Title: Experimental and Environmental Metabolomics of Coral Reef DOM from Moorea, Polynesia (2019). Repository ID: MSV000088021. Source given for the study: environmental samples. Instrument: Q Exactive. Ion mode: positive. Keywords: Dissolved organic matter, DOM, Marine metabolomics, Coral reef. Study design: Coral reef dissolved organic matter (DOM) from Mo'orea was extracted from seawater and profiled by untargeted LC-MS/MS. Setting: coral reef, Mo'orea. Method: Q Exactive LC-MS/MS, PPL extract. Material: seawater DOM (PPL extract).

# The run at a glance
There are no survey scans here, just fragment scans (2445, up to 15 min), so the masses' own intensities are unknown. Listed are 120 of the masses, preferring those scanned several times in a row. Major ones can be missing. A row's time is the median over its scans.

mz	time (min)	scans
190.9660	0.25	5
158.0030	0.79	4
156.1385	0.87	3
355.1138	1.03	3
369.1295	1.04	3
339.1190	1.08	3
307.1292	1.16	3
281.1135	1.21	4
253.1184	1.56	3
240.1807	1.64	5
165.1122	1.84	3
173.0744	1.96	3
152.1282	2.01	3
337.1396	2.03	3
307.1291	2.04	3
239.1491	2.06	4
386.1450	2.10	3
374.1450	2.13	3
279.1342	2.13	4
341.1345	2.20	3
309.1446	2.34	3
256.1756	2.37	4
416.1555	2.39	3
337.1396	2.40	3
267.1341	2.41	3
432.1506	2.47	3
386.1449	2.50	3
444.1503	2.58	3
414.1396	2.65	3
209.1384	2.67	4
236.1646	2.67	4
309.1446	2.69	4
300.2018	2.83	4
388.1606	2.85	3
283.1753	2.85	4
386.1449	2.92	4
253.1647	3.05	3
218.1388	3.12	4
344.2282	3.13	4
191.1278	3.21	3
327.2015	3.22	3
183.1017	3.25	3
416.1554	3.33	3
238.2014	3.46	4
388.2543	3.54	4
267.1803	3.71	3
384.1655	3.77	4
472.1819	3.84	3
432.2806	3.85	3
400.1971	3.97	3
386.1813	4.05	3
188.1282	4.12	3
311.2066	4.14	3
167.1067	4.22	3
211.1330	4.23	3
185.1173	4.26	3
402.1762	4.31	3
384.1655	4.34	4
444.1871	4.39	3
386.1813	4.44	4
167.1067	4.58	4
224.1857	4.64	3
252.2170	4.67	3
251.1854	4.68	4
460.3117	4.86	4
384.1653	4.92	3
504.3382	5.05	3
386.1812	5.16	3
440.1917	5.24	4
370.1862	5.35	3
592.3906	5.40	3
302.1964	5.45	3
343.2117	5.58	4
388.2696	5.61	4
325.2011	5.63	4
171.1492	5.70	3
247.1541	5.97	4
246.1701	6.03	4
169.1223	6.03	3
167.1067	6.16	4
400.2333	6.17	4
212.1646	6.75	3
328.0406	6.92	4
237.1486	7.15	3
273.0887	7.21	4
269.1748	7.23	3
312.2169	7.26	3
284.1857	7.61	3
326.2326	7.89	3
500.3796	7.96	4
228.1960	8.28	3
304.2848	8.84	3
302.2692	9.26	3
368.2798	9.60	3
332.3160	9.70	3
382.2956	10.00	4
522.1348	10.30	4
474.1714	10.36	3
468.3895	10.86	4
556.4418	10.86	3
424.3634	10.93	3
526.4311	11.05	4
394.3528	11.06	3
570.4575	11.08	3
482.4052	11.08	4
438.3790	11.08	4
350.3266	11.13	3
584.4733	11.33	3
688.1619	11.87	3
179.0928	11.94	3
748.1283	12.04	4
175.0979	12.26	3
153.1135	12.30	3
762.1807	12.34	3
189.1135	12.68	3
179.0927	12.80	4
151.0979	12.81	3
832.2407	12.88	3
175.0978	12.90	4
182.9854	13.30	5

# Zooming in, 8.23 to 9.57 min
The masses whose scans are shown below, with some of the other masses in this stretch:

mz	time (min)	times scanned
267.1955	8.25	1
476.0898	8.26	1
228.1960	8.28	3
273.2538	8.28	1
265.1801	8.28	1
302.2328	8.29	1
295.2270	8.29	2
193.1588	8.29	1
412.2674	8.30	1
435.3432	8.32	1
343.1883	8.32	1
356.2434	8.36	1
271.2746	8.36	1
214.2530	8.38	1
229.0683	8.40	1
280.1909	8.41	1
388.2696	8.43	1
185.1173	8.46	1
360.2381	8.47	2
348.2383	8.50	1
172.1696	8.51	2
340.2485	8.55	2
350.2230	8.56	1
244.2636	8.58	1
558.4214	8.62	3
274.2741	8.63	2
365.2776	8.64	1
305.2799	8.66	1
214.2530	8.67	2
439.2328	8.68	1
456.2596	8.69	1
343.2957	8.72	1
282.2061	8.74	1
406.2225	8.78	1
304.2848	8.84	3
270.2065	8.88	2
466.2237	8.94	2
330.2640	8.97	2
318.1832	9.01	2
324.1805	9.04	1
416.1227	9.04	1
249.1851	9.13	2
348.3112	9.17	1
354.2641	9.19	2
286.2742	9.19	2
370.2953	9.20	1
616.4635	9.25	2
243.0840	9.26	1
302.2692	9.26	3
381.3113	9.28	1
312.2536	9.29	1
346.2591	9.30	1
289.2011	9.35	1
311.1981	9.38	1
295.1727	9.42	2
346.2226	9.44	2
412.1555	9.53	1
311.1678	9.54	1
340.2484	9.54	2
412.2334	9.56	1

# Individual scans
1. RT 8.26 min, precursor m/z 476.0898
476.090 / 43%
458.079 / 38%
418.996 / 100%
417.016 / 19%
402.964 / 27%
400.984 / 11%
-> Precursor loses H2O to 458.079, C3H9N to 417.016.

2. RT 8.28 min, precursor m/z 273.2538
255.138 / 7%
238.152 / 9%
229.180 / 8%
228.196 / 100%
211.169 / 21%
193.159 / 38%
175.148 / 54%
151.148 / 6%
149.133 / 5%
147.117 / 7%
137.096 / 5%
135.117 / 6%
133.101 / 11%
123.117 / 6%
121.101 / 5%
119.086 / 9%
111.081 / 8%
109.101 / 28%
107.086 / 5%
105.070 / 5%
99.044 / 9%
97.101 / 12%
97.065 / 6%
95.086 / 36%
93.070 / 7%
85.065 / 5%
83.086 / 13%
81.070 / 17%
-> Precursor loses C2H7N to 228.196. By mass alone: 151.148 C11H19+, 123.117 C9H15+, 109.101 C8H13+, 97.101 C7H13+, 95.086 C7H11+, 83.086 C6H11+, 81.070 C6H9+. Tentative formulas, best first: C15H33N2O2+, score 0.11.

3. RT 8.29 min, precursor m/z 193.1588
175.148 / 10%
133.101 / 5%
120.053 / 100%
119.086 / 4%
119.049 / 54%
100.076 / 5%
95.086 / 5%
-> Ion formula C13H21O+; adduct and structure open. Possibly formed in the source. Much of the strong signal is not assigned to this ion.

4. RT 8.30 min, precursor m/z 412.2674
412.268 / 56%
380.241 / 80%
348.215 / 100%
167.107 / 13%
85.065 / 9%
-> Tentative composition C20H39NNaO6+. Another ion of the same compound would help confirm this.
Peak formulas, by exact mass: 85.065 C5H9O+; 167.107 C10H15O2+; 380.241 C19H35NNaO5+; 412.268 C20H39NNaO6+ precursor

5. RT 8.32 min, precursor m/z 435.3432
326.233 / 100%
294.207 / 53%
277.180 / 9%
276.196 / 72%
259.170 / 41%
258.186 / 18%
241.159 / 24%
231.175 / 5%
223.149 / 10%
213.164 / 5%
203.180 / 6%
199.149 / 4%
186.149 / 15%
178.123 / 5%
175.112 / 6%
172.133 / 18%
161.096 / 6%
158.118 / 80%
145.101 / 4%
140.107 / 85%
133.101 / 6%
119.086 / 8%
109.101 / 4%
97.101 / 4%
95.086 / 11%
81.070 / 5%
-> By mass alone: 172.133 C9H18NO2+, 158.118 C8H16NO2+, 140.107 C8H14NO+, 133.101 C10H13+, 119.086 C9H11+, 95.086 C7H11+.

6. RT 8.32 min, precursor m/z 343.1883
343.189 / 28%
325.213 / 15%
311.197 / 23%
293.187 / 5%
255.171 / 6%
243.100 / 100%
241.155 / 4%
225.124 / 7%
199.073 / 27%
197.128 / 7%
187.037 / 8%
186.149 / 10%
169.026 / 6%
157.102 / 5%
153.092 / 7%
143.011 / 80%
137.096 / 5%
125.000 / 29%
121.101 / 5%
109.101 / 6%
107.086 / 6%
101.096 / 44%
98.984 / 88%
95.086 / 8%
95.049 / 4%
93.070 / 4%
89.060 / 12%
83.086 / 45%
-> Tentatively bis(2-butoxyethyl) 2-hydroxyethyl phosphate, CCCCOCCOP(=O)(OCCO)OCCOCCCC (C14H31O7P, [M+H]+). Class: Organic phosphoric acids and derivatives.
Possible structures for C14H31O7P [M+H]+ (probability): 61% bis(2-butoxyethyl) 2-hydroxyethyl phosphate, CCCCOCCOP(=O)(OCCO)OCCOCCCC; 5% CCCCOCCOCCOP(=O)(O)OCCOCCCC (in silico); 34% not listed
Peak formulas, by exact mass: 83.086 C6H11+; 89.060 C4H9O2+; 93.070 C7H9+; 95.049 C6H7O+; 95.086 C7H11+; 98.984 H4O4P+; 101.096 C6H13O+; 107.086 C8H11+; 109.101 C8H13+; 121.101 C9H13+; 125.000 C2H6O4P+; 137.096 C9H13O+; 143.011 C2H8O5P+; 153.092 C9H13O2+; 157.102 C12H13+; 169.026 C4H10O5P+; 187.037 C4H12O6P+; 199.073 C6H16O5P+; 243.100 C8H20O6P+; 343.189 C14H32O7P+ precursor

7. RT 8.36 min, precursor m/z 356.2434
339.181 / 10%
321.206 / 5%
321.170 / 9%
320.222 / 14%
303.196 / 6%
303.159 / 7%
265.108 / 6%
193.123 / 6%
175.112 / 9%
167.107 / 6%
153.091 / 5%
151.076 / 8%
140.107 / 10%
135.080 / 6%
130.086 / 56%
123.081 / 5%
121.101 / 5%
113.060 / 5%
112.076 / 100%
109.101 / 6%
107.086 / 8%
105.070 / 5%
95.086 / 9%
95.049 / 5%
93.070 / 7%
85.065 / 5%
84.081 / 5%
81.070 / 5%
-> C19H34NO5+; most likely C19H33NO5 as [M+H]+. No structure assigned.
Peak formulas, by exact mass: 81.070 C6H9+; 84.081 C5H10N+; 85.065 C5H9O+; 93.070 C7H9+; 95.049 C6H7O+; 95.086 C7H11+; 105.070 C8H9+; 107.086 C8H11+; 109.101 C8H13+; 112.076 C6H10NO+; 113.060 C6H9O2+; 121.101 C9H13+; 123.081 C8H11O+; 130.086 C6H12NO2+; 135.080 C9H11O+; 140.107 C8H14NO+; 151.076 C9H11O2+; 153.091 C9H13O2+; 167.107 C10H15O2+; 175.112 C12H15O+; 193.123 C12H17O2+; 303.196 C19H27O3+; 320.222 C19H30NO3+; 321.206 C19H29O4+

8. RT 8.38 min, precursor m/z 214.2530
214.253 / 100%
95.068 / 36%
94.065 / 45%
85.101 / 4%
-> Ion formula C14H32N+; adduct and structure open.

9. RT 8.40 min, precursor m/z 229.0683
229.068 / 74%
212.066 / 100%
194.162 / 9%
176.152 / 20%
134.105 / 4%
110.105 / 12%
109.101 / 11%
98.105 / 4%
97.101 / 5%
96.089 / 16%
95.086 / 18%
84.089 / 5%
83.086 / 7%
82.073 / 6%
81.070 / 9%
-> Tentative composition C14H13OS+.
Peak formulas, by exact mass: 81.070 C6H9+; 212.066 C14H12S+•; 229.068 C14H13OS+ precursor

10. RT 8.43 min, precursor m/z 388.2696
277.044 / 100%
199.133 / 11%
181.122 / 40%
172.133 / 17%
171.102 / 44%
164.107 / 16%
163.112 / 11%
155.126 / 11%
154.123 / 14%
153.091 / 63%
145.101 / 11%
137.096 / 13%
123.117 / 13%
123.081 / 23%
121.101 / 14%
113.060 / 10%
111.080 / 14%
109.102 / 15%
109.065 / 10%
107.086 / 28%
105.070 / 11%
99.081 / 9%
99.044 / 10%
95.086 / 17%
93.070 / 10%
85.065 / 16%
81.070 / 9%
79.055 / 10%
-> C20H38NO6+; most likely C20H34O6 as [M+NH4]+. No structure assigned. This scan alone may not settle the call.
Peak formulas, by exact mass: 79.055 C6H7+; 81.070 C6H9+; 85.065 C5H9O+; 93.070 C7H9+; 95.086 C7H11+; 99.044 C5H7O2+; 99.081 C6H11O+; 105.070 C8H9+; 107.086 C8H11+; 109.065 C7H9O+; 109.102 C8H13+; 111.080 C7H11O+; 113.060 C6H9O2+; 121.101 C9H13+; 123.081 C8H11O+; 123.117 C9H15+; 137.096 C9H13O+; 145.101 C11H13+; 153.091 C9H13O2+; 154.123 C9H16NO+; 163.112 C11H15O+; 164.107 C10H14NO+; 171.102 C9H15O3+; 172.133 C9H18NO2+; 181.122 C11H17O2+; 199.133 C11H19O3+

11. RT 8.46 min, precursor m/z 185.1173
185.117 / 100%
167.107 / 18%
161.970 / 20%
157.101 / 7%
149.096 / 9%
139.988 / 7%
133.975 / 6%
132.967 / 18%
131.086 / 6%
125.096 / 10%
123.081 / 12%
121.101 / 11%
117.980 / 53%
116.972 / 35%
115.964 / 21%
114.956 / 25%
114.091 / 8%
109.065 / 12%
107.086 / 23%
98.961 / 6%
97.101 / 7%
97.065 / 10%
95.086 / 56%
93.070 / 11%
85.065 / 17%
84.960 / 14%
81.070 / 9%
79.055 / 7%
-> Ion formula C10H17O3+; adduct and structure open.

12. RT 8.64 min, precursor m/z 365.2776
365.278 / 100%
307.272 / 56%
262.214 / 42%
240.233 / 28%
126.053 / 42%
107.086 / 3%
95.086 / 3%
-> [M+Na]+ of C19H38N2O3: Lauramidopropyl betaine, CCCCCCCCCCCC(=O)NCCC[N+](C)(C)CC(=O)[O-], or an isomer much like it. Class: Carboxylic acids and derivatives.
Peak formulas, by exact mass: 95.086 C7H11+; 107.086 C8H11+; 126.053 C4H9NNaO2+; 240.233 C15H30NO+; 262.214 C15H29NNaO+; 307.272 C17H36N2NaO+; 365.278 C19H38N2NaO3+ precursor

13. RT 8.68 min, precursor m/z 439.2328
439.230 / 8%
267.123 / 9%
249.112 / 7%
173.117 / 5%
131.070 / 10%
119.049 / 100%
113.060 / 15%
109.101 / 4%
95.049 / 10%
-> Tentative composition C23H35O8+.
Peak formulas, by exact mass: 95.049 C6H7O+; 109.101 C8H13+; 113.060 C6H9O2+; 119.049 C8H7O+; 131.070 C6H11O3+; 173.117 C9H17O3+; 249.112 C14H17O4+; 267.123 C14H19O5+; 439.230 C23H35O8+ precursor

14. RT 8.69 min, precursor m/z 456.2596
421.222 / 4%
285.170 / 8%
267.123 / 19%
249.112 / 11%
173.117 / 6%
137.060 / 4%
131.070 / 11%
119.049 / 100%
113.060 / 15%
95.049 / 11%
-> C23H38NO8+; most likely C23H34O8 as [M+NH4]+. No structure assigned.
Peak formulas, by exact mass: 95.049 C6H7O+; 113.060 C6H9O2+; 119.049 C8H7O+; 131.070 C6H11O3+; 137.060 C8H9O2+; 173.117 C9H17O3+; 249.112 C14H17O4+; 267.123 C14H19O5+; 285.170 C15H25O5+; 421.222 C23H33O7+

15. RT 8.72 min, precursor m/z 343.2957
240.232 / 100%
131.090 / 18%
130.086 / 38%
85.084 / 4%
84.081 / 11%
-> Elutes with scan 12, and the two masses fit one molecule, C19H38N2O3, as [M+Na]+ there and [M+H]+ here. So this ion is probably C19H39N2O3+.
Peak formulas, by exact mass: 84.081 C5H10N+; 130.086 C6H12NO2+; 240.232 C15H30NO+

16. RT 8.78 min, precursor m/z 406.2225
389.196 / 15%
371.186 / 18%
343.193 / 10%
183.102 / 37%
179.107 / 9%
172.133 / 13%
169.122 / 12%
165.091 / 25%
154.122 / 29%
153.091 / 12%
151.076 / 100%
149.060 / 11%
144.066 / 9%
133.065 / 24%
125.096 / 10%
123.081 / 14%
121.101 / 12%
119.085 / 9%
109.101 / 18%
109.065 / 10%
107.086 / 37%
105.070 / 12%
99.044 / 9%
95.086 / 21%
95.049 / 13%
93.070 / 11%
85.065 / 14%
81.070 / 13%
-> Ion formula C22H32NO6+; adduct and structure open.
Peak formulas, by exact mass: 81.070 C6H9+; 85.065 C5H9O+; 93.070 C7H9+; 95.049 C6H7O+; 95.086 C7H11+; 99.044 C5H7O2+; 105.070 C8H9+; 107.086 C8H11+; 109.065 C7H9O+; 109.101 C8H13+; 119.085 C9H11+; 121.101 C9H13+; 123.081 C8H11O+; 125.096 C8H13O+; 133.065 C9H9O+; 149.060 C9H9O2+; 151.076 C9H11O2+; 153.091 C9H13O2+; 154.122 C9H16NO+; 165.091 C10H13O2+; 169.122 C10H17O2+; 172.133 C9H18NO2+; 179.107 C11H15O2+; 183.102 C10H15O3+; 371.186 C22H27O5+; 389.196 C22H29O6+

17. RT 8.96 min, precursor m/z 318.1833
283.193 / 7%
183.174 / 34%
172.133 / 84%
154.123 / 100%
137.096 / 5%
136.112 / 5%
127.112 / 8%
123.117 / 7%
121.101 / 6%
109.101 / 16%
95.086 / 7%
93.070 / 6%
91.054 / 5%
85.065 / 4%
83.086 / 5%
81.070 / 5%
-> By mass alone: 172.133 C9H18NO2+, 154.123 C9H16NO+, 137.096 C9H13O+, 127.112 C8H15O+, 123.117 C9H15+, 121.101 C9H13+, 109.101 C8H13+, 95.086 C7H11+, 93.070 C7H9+, 91.054 C7H7+, 81.070 C6H9+. Tentative formulas, best first: C16H29ClNO3+, score 0.13.

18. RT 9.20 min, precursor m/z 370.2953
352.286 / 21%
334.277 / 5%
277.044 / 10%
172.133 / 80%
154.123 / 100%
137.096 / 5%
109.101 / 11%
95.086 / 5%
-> Level 3: related to the [M+H]+ ion of 3-hydroxylauroyl GABA, CCCCCCCCCC(O)CC(=O)NCCCC(=O)O, with +C5H8 (+68.0626 Da). That gives C21H39NO4 ([M+H]+). Treat the relationship as a lead only.
Peak formulas, by exact mass: 95.086 C7H11+; 137.096 C9H13O+; 154.123 C9H16NO+; 172.133 C9H18NO2+; 352.286 C21H38NO3+

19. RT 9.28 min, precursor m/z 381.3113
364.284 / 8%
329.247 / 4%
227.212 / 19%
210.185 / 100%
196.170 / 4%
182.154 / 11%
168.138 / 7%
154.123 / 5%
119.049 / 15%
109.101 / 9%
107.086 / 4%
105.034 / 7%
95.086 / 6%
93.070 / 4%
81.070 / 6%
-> Tentative composition C22H41N2O3+.
Peak formulas, by exact mass: 81.070 C6H9+; 93.070 C7H9+; 95.086 C7H11+; 105.034 C7H5O+; 107.086 C8H11+; 109.101 C8H13+; 119.049 C8H7O+; 154.123 C9H16NO+; 168.138 C10H18NO+; 182.154 C11H20NO+; 196.170 C12H22NO+; 210.185 C13H24NO+; 227.212 C13H27N2O+

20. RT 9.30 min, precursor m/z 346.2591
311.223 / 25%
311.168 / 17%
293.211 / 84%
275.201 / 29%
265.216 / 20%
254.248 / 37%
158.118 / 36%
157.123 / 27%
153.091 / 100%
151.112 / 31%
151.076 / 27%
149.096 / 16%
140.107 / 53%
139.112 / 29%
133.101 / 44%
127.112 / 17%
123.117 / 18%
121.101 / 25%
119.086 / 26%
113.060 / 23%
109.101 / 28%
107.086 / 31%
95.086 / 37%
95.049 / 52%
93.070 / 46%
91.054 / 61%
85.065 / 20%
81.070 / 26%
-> Ion formula C18H36NO5+; adduct and structure open.
Peak formulas, by exact mass: 81.070 C6H9+; 85.065 C5H9O+; 91.054 C7H7+; 93.070 C7H9+; 95.049 C6H7O+; 95.086 C7H11+; 107.086 C8H11+; 109.101 C8H13+; 113.060 C6H9O2+; 119.086 C9H11+; 121.101 C9H13+; 123.117 C9H15+; 127.112 C8H15O+; 133.101 C10H13+; 139.112 C9H15O+; 149.096 C10H13O+; 151.076 C9H11O2+; 151.112 C10H15O+; 153.091 C9H13O2+; 157.123 C9H17O2+; 158.118 C8H16NO2+; 254.248 C16H32NO+; 265.216 C17H29O2+; 275.201 C18H27O2+; 293.211 C18H29O3+; 311.223 C18H31O4+

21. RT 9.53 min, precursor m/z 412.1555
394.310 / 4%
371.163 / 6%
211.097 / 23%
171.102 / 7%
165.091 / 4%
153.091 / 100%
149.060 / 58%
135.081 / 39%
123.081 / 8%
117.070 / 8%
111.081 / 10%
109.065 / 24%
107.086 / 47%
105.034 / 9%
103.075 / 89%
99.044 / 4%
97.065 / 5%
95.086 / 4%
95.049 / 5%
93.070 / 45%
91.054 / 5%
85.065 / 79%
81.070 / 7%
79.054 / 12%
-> By mass alone: 171.102 C9H15O3+, 153.091 C9H13O2+, 135.081 C9H11O+, 123.081 C8H11O+, 117.070 C9H9+, 111.081 C7H11O+, 109.065 C7H9O+, 107.086 C8H11+, 103.075 C5H11O2+, 97.065 C6H9O+, 95.049 C6H7O+, 93.070 C7H9+, 91.054 C7H7+, 85.065 C5H9O+, 81.070 C6H9+, 79.054 C6H7+. Tentative formulas, best first: C23H23FNO5+, score 0.44; C26H22NO4+, score 0.09.

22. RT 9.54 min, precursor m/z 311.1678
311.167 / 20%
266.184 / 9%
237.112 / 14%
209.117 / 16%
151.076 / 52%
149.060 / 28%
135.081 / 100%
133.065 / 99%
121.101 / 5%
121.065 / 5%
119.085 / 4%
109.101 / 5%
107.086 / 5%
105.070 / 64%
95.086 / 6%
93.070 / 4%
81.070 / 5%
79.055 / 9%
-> Formula only (level 4): ion C17H27O3S+; adduct uncertain.
Peak formulas, by exact mass: 79.055 C6H7+; 81.070 C6H9+; 93.070 C7H9+; 95.086 C7H11+; 105.070 C8H9+; 107.086 C8H11+; 109.101 C8H13+; 119.085 C9H11+; 121.065 C8H9O+; 121.101 C9H13+; 133.065 C9H9O+; 135.081 C9H11O+; 149.060 C9H9O2+; 151.076 C9H11O2+; 209.117 C12H17O3+; 311.167 C17H27O3S+ precursor

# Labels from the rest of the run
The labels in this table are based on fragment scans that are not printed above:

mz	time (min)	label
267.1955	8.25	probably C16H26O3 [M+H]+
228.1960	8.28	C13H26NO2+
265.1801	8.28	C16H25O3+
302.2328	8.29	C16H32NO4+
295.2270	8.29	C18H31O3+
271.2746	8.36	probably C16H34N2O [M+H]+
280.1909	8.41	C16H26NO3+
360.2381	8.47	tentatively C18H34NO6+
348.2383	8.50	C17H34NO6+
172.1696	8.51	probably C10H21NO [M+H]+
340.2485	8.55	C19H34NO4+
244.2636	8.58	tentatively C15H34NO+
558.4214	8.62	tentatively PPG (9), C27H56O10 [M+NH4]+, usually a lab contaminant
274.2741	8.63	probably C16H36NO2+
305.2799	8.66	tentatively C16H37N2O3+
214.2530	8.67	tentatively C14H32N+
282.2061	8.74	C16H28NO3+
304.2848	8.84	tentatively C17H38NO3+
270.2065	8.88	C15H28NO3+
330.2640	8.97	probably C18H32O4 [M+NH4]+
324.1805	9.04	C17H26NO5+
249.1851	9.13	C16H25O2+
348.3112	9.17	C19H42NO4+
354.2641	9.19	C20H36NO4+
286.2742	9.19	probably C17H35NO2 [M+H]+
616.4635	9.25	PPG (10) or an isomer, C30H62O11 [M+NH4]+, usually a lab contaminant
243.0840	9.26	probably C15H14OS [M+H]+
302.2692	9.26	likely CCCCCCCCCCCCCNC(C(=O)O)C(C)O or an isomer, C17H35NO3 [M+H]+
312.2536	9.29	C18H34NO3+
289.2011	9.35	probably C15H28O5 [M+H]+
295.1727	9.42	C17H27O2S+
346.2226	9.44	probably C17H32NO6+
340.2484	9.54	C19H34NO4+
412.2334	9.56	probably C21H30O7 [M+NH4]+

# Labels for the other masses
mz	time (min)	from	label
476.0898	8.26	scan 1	no label
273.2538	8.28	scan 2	no label
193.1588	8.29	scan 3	probably C13H21O+ (the spectrum may be mixed)
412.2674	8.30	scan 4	tentatively C20H39NNaO6+
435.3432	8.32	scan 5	no label
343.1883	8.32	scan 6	tentatively bis(2-butoxyethyl) 2-hydroxyethyl phosphate, C14H31O7P [M+H]+, usually a lab contaminant
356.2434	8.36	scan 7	probably C19H33NO5 [M+H]+
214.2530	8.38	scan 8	probably C14H32N+
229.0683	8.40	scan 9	tentatively C14H13OS+
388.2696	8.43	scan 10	probably C20H34O6 [M+NH4]+
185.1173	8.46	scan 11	probably C10H17O3+
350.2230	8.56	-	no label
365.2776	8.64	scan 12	Lauramidopropyl betaine or an isomer, C19H38N2O3 [M+Na]+, usually a lab contaminant
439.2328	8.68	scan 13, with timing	probably [M+H]+ of the molecule that gives 456.2596 (C23H34O8)
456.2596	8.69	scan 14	probably C23H34O8 [M+NH4]+
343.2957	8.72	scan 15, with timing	probably [M+H]+ of the molecule that gives 365.2776 (Lauramidopropyl betaine or an isomer), usually a lab contaminant
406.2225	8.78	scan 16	C22H32NO6+
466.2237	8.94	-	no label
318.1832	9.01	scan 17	no label
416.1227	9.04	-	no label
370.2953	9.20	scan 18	probably C21H39NO4 [M+H]+
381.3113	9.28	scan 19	tentatively C22H41N2O3+
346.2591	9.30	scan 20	C18H36NO5+
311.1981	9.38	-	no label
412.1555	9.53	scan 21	no label
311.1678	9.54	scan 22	C17H27O3S+

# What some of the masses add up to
- At 8.64 min, 2 masses probably come from one molecule, Lauramidopropyl betaine or an isomer (C19H38N2O3), usually a lab contaminant: 365.2776 [M+Na]+ and 343.2957 [M+H]+.
- At 8.69 min, 2 masses probably come from one molecule, C23H34O8: 456.2596 [M+NH4]+ and 439.2328 [M+H]+.